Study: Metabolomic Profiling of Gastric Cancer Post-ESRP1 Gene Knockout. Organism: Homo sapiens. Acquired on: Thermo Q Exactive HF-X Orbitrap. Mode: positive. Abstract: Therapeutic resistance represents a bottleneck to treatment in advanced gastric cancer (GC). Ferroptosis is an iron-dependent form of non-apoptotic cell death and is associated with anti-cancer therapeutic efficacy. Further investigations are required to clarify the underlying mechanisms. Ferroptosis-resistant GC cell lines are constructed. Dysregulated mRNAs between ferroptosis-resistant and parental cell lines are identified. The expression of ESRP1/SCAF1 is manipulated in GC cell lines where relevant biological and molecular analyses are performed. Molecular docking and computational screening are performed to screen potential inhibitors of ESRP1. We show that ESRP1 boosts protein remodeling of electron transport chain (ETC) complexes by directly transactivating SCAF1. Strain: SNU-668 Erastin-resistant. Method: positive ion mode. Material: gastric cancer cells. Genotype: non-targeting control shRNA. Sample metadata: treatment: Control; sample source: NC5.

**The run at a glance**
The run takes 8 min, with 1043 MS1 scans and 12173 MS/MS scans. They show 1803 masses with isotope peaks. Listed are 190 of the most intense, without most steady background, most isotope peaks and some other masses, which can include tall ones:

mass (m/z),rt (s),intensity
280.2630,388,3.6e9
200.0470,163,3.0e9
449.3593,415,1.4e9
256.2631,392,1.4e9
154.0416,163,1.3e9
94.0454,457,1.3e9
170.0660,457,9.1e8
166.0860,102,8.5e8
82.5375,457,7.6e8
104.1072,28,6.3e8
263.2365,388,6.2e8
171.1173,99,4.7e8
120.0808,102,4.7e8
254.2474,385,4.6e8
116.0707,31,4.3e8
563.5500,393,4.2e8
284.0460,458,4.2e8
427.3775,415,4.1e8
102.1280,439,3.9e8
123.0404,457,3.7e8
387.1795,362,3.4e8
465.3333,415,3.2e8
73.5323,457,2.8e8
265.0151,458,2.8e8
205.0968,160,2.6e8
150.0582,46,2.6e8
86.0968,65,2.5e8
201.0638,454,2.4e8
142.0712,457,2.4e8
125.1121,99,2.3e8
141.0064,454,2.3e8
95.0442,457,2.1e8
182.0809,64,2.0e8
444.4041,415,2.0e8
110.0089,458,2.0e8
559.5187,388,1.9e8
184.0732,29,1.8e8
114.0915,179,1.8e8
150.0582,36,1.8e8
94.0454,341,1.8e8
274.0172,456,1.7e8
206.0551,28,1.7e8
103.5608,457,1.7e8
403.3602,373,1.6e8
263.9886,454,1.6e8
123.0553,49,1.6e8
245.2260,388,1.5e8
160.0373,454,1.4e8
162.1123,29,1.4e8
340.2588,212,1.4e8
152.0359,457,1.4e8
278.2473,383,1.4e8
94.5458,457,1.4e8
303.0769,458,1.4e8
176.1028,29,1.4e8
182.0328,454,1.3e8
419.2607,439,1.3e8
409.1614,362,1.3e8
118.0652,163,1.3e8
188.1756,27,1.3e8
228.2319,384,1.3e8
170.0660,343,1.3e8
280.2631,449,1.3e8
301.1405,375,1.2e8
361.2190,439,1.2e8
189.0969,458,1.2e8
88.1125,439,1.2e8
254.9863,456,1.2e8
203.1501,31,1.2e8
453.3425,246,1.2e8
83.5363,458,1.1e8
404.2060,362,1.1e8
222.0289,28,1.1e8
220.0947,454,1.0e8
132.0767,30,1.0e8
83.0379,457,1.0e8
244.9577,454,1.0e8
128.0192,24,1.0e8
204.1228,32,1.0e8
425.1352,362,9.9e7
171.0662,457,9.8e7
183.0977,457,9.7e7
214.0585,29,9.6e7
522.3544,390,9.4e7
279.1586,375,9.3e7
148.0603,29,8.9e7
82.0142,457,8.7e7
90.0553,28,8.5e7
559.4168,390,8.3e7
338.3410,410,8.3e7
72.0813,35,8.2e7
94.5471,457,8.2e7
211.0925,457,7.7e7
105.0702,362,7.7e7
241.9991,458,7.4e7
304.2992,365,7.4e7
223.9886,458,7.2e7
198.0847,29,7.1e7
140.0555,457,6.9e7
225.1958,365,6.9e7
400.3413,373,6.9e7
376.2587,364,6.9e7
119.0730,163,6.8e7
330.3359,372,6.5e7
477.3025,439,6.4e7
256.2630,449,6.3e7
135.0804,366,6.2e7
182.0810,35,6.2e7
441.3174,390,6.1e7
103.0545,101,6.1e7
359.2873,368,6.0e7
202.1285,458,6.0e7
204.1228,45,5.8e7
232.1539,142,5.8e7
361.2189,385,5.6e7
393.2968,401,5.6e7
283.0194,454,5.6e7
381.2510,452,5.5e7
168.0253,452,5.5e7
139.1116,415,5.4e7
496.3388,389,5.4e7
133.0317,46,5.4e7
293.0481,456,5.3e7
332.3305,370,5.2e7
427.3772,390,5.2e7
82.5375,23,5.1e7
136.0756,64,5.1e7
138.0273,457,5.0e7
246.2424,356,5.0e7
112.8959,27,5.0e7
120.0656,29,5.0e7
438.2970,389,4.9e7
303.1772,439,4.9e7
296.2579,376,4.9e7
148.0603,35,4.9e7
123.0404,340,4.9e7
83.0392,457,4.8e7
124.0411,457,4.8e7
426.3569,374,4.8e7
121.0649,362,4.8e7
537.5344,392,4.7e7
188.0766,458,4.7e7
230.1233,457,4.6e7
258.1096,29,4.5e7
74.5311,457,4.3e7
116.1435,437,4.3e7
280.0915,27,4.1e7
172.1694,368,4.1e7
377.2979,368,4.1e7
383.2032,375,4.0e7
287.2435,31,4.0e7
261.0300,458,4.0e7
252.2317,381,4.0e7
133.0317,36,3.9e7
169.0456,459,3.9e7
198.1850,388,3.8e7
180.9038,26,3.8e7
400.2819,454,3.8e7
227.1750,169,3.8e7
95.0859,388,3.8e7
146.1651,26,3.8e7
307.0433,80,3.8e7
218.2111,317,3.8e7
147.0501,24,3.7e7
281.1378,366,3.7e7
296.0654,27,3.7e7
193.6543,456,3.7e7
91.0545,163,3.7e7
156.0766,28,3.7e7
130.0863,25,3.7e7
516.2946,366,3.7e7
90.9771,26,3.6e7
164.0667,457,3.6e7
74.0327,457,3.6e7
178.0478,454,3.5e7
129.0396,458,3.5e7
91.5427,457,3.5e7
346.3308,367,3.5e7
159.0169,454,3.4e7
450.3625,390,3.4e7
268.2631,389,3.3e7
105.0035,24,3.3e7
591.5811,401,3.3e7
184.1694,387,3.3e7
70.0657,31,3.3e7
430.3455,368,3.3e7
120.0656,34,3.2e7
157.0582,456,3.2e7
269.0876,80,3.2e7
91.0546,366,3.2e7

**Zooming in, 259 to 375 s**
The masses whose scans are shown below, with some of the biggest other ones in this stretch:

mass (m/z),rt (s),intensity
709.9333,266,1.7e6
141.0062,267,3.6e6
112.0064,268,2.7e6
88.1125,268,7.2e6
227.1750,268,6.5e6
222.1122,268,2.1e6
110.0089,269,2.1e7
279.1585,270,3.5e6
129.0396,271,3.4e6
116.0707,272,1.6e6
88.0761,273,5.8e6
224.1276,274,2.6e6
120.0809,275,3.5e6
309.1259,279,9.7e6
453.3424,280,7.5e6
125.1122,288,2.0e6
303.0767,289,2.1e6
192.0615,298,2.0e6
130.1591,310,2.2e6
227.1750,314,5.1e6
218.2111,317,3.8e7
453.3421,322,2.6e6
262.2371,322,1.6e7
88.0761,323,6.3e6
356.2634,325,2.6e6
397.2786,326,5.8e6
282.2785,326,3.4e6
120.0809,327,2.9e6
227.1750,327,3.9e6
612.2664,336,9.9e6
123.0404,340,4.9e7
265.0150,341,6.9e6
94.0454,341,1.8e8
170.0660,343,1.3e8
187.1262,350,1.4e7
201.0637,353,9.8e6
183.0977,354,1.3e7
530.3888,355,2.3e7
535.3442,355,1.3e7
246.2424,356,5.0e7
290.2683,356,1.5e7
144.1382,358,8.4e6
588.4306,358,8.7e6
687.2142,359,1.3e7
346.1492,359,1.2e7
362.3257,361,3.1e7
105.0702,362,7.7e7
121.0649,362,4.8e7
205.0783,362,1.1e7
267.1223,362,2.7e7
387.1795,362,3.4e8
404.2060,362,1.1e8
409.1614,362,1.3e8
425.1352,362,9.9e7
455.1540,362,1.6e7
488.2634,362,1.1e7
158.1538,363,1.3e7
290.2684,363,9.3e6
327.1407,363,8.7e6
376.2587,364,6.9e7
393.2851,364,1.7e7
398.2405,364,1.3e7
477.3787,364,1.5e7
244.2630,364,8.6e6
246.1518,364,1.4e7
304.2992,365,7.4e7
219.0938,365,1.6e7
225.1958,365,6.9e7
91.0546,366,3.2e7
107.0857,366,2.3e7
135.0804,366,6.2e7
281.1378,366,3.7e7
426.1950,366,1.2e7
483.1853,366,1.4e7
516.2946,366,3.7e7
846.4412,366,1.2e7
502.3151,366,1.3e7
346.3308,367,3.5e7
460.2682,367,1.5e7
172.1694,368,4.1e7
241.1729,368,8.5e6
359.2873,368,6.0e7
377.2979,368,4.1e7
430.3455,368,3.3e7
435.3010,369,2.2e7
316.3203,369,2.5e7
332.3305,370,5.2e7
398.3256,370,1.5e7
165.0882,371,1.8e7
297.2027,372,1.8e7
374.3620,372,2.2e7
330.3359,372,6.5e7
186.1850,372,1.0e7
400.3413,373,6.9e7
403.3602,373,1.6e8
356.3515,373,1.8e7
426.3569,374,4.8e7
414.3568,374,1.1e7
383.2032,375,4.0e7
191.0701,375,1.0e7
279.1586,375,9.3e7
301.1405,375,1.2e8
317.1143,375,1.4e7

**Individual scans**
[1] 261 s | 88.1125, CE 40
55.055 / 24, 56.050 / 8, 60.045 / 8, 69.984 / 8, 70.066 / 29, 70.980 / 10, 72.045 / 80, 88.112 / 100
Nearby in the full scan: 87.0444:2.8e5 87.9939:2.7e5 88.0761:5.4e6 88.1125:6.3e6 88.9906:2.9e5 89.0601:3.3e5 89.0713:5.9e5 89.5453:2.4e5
Formula: undetermined. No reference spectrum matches.

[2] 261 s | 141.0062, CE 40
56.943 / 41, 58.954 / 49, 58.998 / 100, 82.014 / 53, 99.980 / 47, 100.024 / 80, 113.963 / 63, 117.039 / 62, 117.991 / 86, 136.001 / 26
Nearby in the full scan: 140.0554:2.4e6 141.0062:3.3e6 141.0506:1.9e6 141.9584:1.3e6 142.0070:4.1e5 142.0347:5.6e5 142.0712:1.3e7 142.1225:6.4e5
Likely magnesium adduct ion: MgC4H6N2Cl+.

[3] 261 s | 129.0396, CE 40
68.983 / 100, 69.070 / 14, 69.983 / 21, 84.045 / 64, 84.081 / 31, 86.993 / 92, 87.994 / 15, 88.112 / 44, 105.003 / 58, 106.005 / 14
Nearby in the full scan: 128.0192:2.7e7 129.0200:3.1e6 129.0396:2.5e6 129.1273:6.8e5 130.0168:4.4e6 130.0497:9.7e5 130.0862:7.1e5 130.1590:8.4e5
Likely magnesium adduct ion: MgC4H9O3+. The spectrum may be mixed.

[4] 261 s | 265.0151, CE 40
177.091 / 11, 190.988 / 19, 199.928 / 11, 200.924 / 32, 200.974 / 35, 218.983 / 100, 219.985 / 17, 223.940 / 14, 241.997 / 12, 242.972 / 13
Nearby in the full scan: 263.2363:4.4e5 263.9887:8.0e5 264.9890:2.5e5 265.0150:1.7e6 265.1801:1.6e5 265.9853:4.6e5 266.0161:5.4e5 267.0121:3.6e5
Reads as inorganic or metal-containing ion.

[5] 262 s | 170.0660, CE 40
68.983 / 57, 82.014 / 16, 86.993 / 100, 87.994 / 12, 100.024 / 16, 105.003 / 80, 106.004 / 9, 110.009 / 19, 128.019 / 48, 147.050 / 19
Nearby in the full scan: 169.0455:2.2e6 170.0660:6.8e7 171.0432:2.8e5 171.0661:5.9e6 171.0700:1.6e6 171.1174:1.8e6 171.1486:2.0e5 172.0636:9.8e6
Likely magnesium adduct ion: MgC6H12NO3+.

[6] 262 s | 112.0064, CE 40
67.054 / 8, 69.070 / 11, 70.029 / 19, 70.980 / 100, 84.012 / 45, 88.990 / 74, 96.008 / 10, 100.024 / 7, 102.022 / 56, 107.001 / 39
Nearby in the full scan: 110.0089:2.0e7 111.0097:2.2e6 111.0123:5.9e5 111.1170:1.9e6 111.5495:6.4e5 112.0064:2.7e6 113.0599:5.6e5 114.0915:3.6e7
Likely calcium adduct ion: CaC3H6NO+.

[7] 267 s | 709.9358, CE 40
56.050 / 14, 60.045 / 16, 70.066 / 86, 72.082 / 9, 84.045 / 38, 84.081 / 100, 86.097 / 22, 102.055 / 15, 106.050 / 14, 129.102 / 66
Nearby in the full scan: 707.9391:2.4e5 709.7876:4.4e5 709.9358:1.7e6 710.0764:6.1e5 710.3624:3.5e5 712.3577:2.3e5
Low-mass fragments fit 129.102 C6H13N2O+, 106.050 C3H8NO3+, 102.055 C4H8NO2+, 86.097 C5H12N+, 84.081 C5H10N+, 84.045 C4H6NO+, 70.066 C4H8N+, 60.045 C2H6NO+, 56.050 C3H6N+. Formula: undetermined. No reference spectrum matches.

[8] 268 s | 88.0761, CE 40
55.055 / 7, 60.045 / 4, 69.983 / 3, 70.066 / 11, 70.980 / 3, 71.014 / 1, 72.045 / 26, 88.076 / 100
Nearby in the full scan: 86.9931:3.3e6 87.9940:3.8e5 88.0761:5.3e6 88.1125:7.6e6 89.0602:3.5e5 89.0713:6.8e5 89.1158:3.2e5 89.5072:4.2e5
Composition C4H10NO+; not identified further.
Fragment ions:
  60.045 C2H6NO+ loss of C2H4
  70.066 C4H8N+ loss of H2O
  72.045 C3H6NO+ loss of CH4
  88.076 C4H10NO+ precursor
Structure candidates for C4H9NO [M+H]+, most likely first:
  Isobutyramide, CC(C)C(N)=O, p=0.34
  Dimethylacetamide, CC(=O)N(C)C, p=0.17
  Butyramide, CCCC(N)=O, p=0.13
  2-amino-2-methylcyclopropan-1-ol, CC1(N)CC1O, p=0.04
  butanal oxime, CCCC=NO, p=0.04
  something else, p=0.28

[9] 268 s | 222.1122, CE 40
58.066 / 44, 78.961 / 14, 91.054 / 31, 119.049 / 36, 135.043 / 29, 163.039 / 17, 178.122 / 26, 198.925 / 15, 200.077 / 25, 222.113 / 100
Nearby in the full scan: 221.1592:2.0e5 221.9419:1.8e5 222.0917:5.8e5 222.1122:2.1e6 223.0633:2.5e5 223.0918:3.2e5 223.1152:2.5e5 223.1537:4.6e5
Composition C12H16NO3+; not identified further.
Fragment ions:
  58.066 C3H8N+
  91.054 C7H7+
  119.049 C8H7O+
  135.043 C8H7O2+ loss of C4H9NO
  163.039 C9H7O3+ loss of C3H9N
  178.122 C11H16NO+ loss of CO2
  222.113 C12H16NO3+ precursor
Structure candidates for C12H16NO3 [M]+, most likely first:
  C[N+](C)(C)CC(=O)c1ccc(C(=O)O)cc1 (in silico), p=0.14
  C[N+](C)(C)C(C(=O)O)C(=O)c1ccccc1 (in silico), p=0.03
  something else, p=0.83

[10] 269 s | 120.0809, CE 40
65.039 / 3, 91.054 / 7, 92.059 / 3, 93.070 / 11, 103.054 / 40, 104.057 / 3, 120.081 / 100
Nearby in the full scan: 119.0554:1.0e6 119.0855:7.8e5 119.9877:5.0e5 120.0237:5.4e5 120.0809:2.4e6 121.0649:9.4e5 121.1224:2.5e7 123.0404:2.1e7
Composition C8H10N+; not identified further.
Fragment ions:
  65.039 C5H5+ loss of C3H5N
  91.054 C7H7+ loss of CH3N
  93.070 C7H9+ loss of HCN
  103.054 C8H7+ loss of NH3
  120.081 C8H10N+ precursor

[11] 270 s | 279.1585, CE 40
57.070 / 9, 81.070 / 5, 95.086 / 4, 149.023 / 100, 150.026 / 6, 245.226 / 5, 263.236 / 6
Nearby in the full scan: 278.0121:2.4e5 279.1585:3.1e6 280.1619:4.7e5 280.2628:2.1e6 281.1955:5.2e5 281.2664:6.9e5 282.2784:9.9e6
[M+H]+, C16H22O4, CCCCOC(=O)c1ccccc1C(=O)OCCCC, Dibutyl phthalate [level 2] Could also be Diisobutyl phthalate (CC(C)COC(=O)c1ccccc1C(=O)OCC(C)C).
Fragment ions:
  57.070 C4H9+
  81.070 C6H9+
  95.086 C7H11+
  149.023 C8H5O3+

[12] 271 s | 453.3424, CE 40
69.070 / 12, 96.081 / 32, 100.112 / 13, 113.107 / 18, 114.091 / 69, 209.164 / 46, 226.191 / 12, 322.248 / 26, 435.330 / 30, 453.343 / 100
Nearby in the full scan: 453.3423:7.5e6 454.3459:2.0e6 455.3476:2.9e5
Composition C24H45N4O4+; not identified further. Class: Lactams.
Fragment ions:
  69.070 C5H9+
  96.081 C6H10N+
  100.112 C6H14N+
  113.107 C6H13N2+
  114.091 C6H12NO+
  209.164 C12H21N2O+
  226.191 C12H24N3O+
  453.343 C24H45N4O4+ precursor

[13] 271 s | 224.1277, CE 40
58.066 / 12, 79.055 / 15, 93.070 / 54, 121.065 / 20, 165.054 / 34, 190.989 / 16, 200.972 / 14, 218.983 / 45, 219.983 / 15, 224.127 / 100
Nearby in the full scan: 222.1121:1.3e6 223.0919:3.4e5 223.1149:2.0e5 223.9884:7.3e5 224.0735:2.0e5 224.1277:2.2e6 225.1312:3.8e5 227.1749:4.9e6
Composition C12H18NO3+; not identified further.
Fragment ions:
  58.066 C3H8N+
  79.055 C6H7+
  93.070 C7H9+
  121.065 C8H9O+
  165.054 C9H9O3+ loss of C3H9N
  224.127 C12H18NO3+ precursor

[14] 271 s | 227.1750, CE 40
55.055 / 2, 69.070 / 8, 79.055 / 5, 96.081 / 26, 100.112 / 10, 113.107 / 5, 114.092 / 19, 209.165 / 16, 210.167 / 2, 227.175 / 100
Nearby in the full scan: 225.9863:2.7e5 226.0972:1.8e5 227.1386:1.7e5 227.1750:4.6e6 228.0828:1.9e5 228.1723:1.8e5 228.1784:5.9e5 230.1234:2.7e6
Composition C12H23N2O2+; not identified further.
Fragment ions:
  55.055 C4H7+
  69.070 C5H9+
  79.055 C6H7+
  96.081 C6H10N+
  100.112 C6H14N+
  113.107 C6H13N2+
  114.092 C6H12NO+
  209.165 C12H21N2O+ loss of H2O
  227.175 C12H23N2O2+ precursor

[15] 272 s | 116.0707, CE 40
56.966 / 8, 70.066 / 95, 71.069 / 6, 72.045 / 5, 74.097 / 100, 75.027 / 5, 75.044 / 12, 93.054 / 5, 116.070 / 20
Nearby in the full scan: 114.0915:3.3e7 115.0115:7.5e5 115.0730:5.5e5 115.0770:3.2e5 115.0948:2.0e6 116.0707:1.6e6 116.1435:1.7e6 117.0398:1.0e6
Composition C5H10NO2+; not identified further. This scan alone may not settle the call. The spectrum may be mixed.
Fragment ions:
  70.066 C4H8N+ loss of CH2O2
  72.045 C3H6NO+ loss of C2H4O
  75.044 C3H7O2+ loss of C2H3N
  116.070 C5H10NO2+ precursor

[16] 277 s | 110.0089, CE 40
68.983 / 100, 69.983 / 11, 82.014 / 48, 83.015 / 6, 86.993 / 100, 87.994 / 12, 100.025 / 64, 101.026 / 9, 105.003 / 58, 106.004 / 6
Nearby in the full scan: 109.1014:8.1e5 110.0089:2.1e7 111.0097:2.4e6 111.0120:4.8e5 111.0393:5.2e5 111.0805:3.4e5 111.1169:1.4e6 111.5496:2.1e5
Likely magnesium adduct ion: MgC3H4NO2+.

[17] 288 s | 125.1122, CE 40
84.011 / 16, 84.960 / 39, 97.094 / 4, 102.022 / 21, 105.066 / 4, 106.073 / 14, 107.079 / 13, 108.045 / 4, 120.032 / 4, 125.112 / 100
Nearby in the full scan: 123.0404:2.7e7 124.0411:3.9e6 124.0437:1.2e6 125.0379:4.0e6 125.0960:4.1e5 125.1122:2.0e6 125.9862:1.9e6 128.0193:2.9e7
Formula: undetermined. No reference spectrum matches. The spectrum may be mixed.

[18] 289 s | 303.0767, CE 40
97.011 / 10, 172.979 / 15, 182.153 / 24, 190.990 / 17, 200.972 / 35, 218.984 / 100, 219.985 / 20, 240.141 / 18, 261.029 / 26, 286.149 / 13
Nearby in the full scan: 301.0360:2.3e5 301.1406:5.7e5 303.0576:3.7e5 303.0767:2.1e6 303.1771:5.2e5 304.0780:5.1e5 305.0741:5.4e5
Formula: undetermined. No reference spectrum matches.

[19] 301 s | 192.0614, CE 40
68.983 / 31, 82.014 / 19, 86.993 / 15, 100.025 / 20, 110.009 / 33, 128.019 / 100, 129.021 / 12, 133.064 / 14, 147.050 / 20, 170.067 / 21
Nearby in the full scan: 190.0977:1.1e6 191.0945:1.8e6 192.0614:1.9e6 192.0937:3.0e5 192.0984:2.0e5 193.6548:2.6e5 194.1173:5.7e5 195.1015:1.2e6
Low-mass fragments fit 133.064 C9H9O+. Formula: undetermined. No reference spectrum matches.

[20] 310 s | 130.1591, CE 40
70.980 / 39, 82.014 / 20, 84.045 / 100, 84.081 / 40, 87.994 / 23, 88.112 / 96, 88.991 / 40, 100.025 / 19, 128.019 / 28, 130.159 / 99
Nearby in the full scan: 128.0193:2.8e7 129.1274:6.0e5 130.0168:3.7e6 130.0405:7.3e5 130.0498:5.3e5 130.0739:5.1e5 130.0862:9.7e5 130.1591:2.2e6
Composition C8H20N+; not identified further. This scan alone may not settle the call. The spectrum may be mixed.

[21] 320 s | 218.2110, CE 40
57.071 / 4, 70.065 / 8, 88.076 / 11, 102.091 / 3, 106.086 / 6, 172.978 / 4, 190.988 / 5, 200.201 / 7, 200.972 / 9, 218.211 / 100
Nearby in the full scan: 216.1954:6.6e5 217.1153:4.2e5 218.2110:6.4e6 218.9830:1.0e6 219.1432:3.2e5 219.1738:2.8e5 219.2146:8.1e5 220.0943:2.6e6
Composition C12H28NO2+; not identified further.
Fragment ions:
  57.071 C4H9+
  200.201 C12H26NO+ loss of H2O
  218.211 C12H28NO2+ precursor

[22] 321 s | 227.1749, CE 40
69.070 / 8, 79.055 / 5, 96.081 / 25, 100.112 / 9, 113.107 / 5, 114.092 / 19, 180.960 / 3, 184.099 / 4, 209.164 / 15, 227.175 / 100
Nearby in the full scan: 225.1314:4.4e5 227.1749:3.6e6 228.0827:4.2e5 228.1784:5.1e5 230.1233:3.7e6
Composition C12H23N2O2+; not identified further.
Fragment ions:
  69.070 C5H9+
  79.055 C6H7+
  96.081 C6H10N+
  100.112 C6H14N+
  113.107 C6H13N2+
  114.092 C6H12NO+
  227.175 C12H23N2O2+ precursor

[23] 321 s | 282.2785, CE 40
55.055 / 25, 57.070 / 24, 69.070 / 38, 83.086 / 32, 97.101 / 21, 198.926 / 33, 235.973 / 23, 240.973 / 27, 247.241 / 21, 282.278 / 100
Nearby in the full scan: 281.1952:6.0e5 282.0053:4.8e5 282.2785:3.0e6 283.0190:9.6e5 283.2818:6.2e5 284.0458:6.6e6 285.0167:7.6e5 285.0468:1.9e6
Composition C18H36NO+; not identified further.
Fragment ions:
  55.055 C4H7+
  57.070 C4H9+
  69.070 C5H9+
  83.086 C6H11+
  97.101 C7H13+
  247.241 C18H31+ loss of H2O + NH3
  282.278 C18H36NO+ precursor

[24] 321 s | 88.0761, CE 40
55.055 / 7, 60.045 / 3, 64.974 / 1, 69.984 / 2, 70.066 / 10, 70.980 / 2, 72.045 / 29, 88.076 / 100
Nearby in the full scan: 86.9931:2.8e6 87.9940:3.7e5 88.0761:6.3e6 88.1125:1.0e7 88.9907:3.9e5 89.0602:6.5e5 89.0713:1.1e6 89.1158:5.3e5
Composition C4H10NO+; not identified further.
Fragment ions:
  60.045 C2H6NO+ loss of C2H4
  70.066 C4H8N+ loss of H2O
  72.045 C3H6NO+ loss of CH4
  88.076 C4H10NO+ precursor
Structure candidates for C4H9NO [M+H]+, most likely first:
  Isobutyramide, CC(C)C(N)=O, p=0.34
  Dimethylacetamide, CC(=O)N(C)C, p=0.17
  Butyramide, CCCC(N)=O, p=0.13
  2-amino-2-methylcyclopropan-1-ol, CC1(N)CC1O, p=0.04
  butanal oxime, CCCC=NO, p=0.04
  something else, p=0.28

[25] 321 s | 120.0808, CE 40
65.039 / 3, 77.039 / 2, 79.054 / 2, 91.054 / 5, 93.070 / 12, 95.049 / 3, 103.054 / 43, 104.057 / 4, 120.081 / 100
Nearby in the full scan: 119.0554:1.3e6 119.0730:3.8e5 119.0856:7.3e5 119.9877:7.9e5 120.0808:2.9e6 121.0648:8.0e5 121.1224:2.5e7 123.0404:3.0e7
Composition C8H10N+; not identified further.
Fragment ions:
  65.039 C5H5+ loss of C3H5N
  77.039 C6H5+ loss of C2H5N
  79.054 C6H7+ loss of C2H3N
  91.054 C7H7+ loss of CH3N
  93.070 C7H9+ loss of HCN
  103.054 C8H7+ loss of NH3
  120.081 C8H10N+ precursor

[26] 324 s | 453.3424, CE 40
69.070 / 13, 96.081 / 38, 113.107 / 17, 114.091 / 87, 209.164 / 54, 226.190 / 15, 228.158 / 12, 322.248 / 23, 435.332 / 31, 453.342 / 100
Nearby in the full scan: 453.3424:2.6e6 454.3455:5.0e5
Composition C24H45N4O4+; not identified further.
Fragment ions:
  69.070 C5H9+
  96.081 C6H10N+
  113.107 C6H13N2+
  114.091 C6H12NO+
  209.164 C12H21N2O+
  453.342 C24H45N4O4+ precursor

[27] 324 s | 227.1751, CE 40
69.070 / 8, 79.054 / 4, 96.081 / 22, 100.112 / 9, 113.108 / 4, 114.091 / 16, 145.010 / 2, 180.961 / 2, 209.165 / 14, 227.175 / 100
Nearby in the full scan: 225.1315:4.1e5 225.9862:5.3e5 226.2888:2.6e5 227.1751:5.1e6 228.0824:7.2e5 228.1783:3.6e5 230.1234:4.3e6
Composition C12H23N2O2+; not identified further.
Fragment ions:
  69.070 C5H9+
  79.054 C6H7+
  96.081 C6H10N+
  100.112 C6H14N+
  113.108 C6H13N2+
  114.091 C6H12NO+
  209.165 C12H21N2O+ loss of H2O
  227.175 C12H23N2O2+ precursor

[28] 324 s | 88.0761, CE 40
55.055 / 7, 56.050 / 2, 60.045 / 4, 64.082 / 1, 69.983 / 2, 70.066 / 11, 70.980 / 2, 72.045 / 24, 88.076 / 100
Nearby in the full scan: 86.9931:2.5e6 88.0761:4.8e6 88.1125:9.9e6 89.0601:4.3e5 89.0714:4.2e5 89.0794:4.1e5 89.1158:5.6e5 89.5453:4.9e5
Composition C4H10NO+; not identified further.
Fragment ions:
  56.050 C3H6N+ loss of CH4O
  60.045 C2H6NO+ loss of C2H4
  70.066 C4H8N+ loss of H2O
  72.045 C3H6NO+ loss of CH4
  88.076 C4H10NO+ precursor
Structure candidates for C4H9NO [M+H]+, most likely first:
  Isobutyramide, CC(C)C(N)=O, p=0.34
  Dimethylacetamide, CC(=O)N(C)C, p=0.17
  Butyramide, CCCC(N)=O, p=0.13
  2-amino-2-methylcyclopropan-1-ol, CC1(N)CC1O, p=0.04
  butanal oxime, CCCC=NO, p=0.04
  something else, p=0.28

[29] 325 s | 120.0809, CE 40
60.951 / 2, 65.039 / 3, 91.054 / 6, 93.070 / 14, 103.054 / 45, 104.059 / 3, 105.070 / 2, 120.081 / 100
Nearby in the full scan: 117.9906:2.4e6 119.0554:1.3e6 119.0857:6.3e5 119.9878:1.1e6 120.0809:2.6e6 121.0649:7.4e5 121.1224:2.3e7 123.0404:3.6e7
Composition C8H10N+; not identified further.
Fragment ions:
  65.039 C5H5+ loss of C3H5N
  91.054 C7H7+ loss of CH3N
  93.070 C7H9+ loss of HCN
  103.054 C8H7+ loss of NH3
  120.081 C8H10N+ precursor

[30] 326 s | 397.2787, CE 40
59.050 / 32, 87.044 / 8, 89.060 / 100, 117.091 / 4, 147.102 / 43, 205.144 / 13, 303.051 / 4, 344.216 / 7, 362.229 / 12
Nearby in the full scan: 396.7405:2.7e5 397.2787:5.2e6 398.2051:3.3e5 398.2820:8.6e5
Level 3: related to the [M+H]+ ion of PPG (7), CC(O)COC(C)COC(C)COC(C)COC(C)COC(C)COC(C)CO, with -C2H4 (-28.0313 Da). Likely C19H40O8, observed as [M+H]+. Treat the relationship as a lead only.
Fragment ions:
  59.050 C3H7O+
  89.060 C4H9O2+
  117.091 C6H13O2+
  147.102 C7H15O3+
  205.144 C10H21O4+

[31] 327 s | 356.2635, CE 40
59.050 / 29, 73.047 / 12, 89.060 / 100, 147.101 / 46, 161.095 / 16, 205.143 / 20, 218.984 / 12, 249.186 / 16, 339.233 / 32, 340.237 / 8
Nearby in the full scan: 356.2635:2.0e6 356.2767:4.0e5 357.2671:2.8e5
Likely formula C16H34O7 ([M+NH4]+, ion C16H38NO7+).
Fragment ions:
  59.050 C3H7O+
  89.060 C4H9O2+
  147.101 C7H15O3+
Structure candidates for C16H34O7 [M+NH4]+, most likely first:
  CC(O)COC(C)COC(C)COC(C)COCCOCCO, p=0.11
  CC(CO)OCC(C)OCC(C)OCC(C)OCCOCCO (in silico), p=0.04
  something else, p=0.85

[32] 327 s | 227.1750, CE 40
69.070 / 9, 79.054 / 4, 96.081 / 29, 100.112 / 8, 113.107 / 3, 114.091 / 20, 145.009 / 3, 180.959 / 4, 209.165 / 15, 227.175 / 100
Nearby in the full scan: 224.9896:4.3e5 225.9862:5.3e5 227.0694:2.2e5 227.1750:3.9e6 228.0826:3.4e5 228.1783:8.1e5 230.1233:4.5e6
Composition C12H23N2O2+; not identified further.
Fragment ions:
  69.070 C5H9+
  79.054 C6H7+
  96.081 C6H10N+
  100.112 C6H14N+
  113.107 C6H13N2+
  114.091 C6H12NO+
  209.165 C12H21N2O+ loss of H2O
  227.175 C12H23N2O2+ precursor

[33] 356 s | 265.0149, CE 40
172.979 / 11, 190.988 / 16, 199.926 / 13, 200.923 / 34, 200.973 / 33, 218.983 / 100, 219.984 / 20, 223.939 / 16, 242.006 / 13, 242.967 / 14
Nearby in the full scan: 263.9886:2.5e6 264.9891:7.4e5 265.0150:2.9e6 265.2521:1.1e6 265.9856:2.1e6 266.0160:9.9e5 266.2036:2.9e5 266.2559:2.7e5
Reads as inorganic or metal-containing ion.

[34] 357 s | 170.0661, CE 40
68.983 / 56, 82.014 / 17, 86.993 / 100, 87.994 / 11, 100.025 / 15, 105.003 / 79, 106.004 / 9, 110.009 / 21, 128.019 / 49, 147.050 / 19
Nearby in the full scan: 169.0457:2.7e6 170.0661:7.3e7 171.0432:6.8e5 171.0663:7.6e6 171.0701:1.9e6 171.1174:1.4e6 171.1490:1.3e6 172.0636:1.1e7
Likely magnesium adduct ion: MgC6H12NO3+.

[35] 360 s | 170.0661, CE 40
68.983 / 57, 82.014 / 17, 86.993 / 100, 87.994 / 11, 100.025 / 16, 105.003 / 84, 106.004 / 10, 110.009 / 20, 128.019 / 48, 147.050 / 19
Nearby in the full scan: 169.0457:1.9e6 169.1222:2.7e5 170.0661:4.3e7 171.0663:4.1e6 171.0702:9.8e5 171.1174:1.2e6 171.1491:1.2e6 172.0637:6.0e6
Likely magnesium adduct ion: MgC6H12NO3+.

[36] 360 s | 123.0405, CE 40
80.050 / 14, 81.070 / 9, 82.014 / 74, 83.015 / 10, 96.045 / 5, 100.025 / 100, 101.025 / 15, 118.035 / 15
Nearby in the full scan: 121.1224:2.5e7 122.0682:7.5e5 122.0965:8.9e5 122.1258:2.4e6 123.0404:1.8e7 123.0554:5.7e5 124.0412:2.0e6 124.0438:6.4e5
Likely magnesium adduct ion: MgC4H7N2O+.

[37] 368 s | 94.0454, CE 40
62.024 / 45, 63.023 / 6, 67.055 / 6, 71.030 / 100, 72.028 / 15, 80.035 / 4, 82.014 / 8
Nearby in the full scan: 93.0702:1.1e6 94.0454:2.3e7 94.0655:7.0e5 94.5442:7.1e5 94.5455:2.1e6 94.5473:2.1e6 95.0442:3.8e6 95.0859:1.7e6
Formula: undetermined. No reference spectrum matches.

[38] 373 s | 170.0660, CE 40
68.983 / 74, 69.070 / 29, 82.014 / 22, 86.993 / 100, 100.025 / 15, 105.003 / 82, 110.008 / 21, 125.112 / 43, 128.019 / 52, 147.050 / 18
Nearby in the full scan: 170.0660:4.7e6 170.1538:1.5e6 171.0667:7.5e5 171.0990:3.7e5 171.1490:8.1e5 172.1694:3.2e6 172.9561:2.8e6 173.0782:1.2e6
Likely magnesium adduct ion: MgC6H12NO3+.

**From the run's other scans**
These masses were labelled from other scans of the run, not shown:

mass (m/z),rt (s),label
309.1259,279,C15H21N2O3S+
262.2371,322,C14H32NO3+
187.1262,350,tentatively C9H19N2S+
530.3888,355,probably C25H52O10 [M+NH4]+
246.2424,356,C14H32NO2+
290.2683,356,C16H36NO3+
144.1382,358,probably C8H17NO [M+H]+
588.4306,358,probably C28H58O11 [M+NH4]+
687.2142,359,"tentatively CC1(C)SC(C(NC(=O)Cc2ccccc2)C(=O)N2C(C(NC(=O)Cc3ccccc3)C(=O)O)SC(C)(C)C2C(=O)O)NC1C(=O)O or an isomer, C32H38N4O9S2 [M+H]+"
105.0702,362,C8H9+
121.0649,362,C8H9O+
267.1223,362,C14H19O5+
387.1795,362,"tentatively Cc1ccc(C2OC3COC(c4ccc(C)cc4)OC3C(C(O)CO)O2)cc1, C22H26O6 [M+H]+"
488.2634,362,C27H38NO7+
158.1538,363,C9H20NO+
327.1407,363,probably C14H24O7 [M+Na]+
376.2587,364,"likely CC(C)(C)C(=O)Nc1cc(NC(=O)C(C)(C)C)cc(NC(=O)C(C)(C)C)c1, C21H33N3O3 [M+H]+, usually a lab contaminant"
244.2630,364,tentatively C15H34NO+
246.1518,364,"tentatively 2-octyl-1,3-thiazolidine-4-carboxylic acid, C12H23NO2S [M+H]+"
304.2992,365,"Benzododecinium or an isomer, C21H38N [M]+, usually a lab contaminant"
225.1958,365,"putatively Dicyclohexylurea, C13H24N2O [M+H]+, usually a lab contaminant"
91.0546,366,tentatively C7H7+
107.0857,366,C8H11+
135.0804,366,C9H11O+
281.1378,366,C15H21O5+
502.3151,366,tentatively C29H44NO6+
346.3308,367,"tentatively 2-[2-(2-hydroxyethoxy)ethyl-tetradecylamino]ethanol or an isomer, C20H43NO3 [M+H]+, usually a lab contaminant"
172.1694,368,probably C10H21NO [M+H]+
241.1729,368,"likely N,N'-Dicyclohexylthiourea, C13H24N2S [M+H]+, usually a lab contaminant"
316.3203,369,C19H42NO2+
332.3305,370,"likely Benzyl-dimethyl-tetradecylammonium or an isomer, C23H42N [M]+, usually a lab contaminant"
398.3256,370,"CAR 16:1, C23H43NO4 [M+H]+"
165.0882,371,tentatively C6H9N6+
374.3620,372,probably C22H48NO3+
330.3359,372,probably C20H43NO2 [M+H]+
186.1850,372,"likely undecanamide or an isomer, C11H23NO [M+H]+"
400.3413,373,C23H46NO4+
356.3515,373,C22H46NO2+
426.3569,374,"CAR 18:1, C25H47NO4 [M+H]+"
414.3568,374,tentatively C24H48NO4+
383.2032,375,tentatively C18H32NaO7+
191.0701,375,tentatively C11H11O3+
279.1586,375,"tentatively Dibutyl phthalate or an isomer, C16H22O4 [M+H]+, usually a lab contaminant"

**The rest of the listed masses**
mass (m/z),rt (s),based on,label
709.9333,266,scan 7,unassigned
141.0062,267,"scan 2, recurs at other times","probably a magnesium adduct ion (perhaps background, or a peak's tail)"
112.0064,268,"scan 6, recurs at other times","probably a calcium adduct ion (perhaps background, or a peak's tail)"
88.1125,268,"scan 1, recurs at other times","unassigned (perhaps background, or a peak's tail)"
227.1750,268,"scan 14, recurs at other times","C12H23N2O2+ (perhaps background, or a peak's tail)"
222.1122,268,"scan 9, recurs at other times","C12H16NO3+ (perhaps background, or a peak's tail)"
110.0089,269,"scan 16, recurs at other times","probably a magnesium adduct ion (perhaps background, or a peak's tail)"
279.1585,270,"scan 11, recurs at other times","putatively Dibutyl phthalate or an isomer, C16H22O4 [M+H]+, usually a lab contaminant (perhaps background, or a peak's tail)"
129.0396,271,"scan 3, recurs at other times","probably a magnesium adduct ion (perhaps background, or a peak's tail)"
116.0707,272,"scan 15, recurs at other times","probably C5H10NO2+ (the spectrum may be mixed) (perhaps background, or a peak's tail)"
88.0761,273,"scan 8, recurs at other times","C4H10NO+ (perhaps background, or a peak's tail)"
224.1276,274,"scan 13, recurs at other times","C12H18NO3+ (perhaps background, or a peak's tail)"
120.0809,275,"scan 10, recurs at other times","C8H10N+ (perhaps background, or a peak's tail)"
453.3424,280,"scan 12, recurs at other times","C24H45N4O4+ (perhaps background, or a peak's tail)"
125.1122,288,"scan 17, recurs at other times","unassigned (perhaps background, or a peak's tail)"
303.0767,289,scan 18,unassigned
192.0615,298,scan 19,unassigned
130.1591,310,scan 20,probably C8H20N+ (the spectrum may be mixed)
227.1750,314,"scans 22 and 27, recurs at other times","C12H23N2O2+ (perhaps background, or a peak's tail)"
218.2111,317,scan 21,C12H28NO2+
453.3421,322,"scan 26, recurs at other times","C24H45N4O4+ (perhaps background, or a peak's tail)"
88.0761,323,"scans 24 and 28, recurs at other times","C4H10NO+ (perhaps background, or a peak's tail)"
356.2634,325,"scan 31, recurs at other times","probably C16H34O7 [M+NH4]+ (perhaps background, or a peak's tail)"
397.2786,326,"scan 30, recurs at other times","probably C19H40O8 [M+H]+ (perhaps background, or a peak's tail)"
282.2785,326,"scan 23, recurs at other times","C18H36NO+ (perhaps background, or a peak's tail)"
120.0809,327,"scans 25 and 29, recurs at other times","C8H10N+ (perhaps background, or a peak's tail)"
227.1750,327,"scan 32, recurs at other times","C12H23N2O2+ (perhaps background, or a peak's tail)"
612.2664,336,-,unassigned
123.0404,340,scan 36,probably a magnesium adduct ion
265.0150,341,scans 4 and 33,probably an inorganic or metal-containing ion
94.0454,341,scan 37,unassigned
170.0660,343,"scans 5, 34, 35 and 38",probably a magnesium adduct ion
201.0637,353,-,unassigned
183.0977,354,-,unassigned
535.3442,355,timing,probably [M+Na]+ of the molecule that gives 530.3888 (C25H52O10)
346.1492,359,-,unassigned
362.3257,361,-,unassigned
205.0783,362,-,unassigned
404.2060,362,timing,probably [M+NH4]+ of the molecule that gives 387.1795 (C22H26O6)
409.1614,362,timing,probably [M+Na]+ of the molecule that gives 387.1795 (C22H26O6)
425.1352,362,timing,probably [M+K]+ of the molecule that gives 387.1795 (C22H26O6)
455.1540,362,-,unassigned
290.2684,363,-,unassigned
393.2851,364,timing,"probably [M+NH4]+ of the molecule that gives 376.2587 (C21H33N3O3), usually a lab contaminant"
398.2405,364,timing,"probably [M+Na]+ of the molecule that gives 376.2587 (C21H33N3O3), usually a lab contaminant"
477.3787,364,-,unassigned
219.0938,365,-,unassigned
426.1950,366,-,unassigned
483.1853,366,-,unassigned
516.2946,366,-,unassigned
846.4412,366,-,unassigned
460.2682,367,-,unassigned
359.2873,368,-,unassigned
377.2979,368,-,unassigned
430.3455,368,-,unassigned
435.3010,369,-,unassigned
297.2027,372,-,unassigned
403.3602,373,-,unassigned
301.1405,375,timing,"probably [M+Na]+ of the molecule that gives 279.1586 (tentatively Dibutyl phthalate or an isomer), usually a lab contaminant"
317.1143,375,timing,"probably [M+K]+ of the molecule that gives 279.1586 (tentatively Dibutyl phthalate or an isomer), usually a lab contaminant"

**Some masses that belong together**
- At 355 s, 2 masses probably come from one molecule, C25H52O10: 530.3888 [M+NH4]+ and 535.3442 [M+Na]+.
- At 362 s, 4 masses probably come from one molecule, tentatively Cc1ccc(C2OC3COC(c4ccc(C)cc4)OC3C(C(O)CO)O2)cc1 (C22H26O6): 387.1795 [M+H]+, 409.1614 [M+Na]+, 404.2060 [M+NH4]+ and 425.1352 [M+K]+.
- At 364 s, 3 masses probably come from one molecule, likely CC(C)(C)C(=O)Nc1cc(NC(=O)C(C)(C)C)cc(NC(=O)C(C)(C)C)c1 (C21H33N3O3), usually a lab contaminant: 376.2587 [M+H]+, 398.2405 [M+Na]+ and 393.2851 [M+NH4]+.
- At 375 s, 3 masses probably come from one molecule, tentatively Dibutyl phthalate or an isomer (C16H22O4), usually a lab contaminant: 279.1586 [M+H]+, 301.1405 [M+Na]+ and 317.1143 [M+K]+.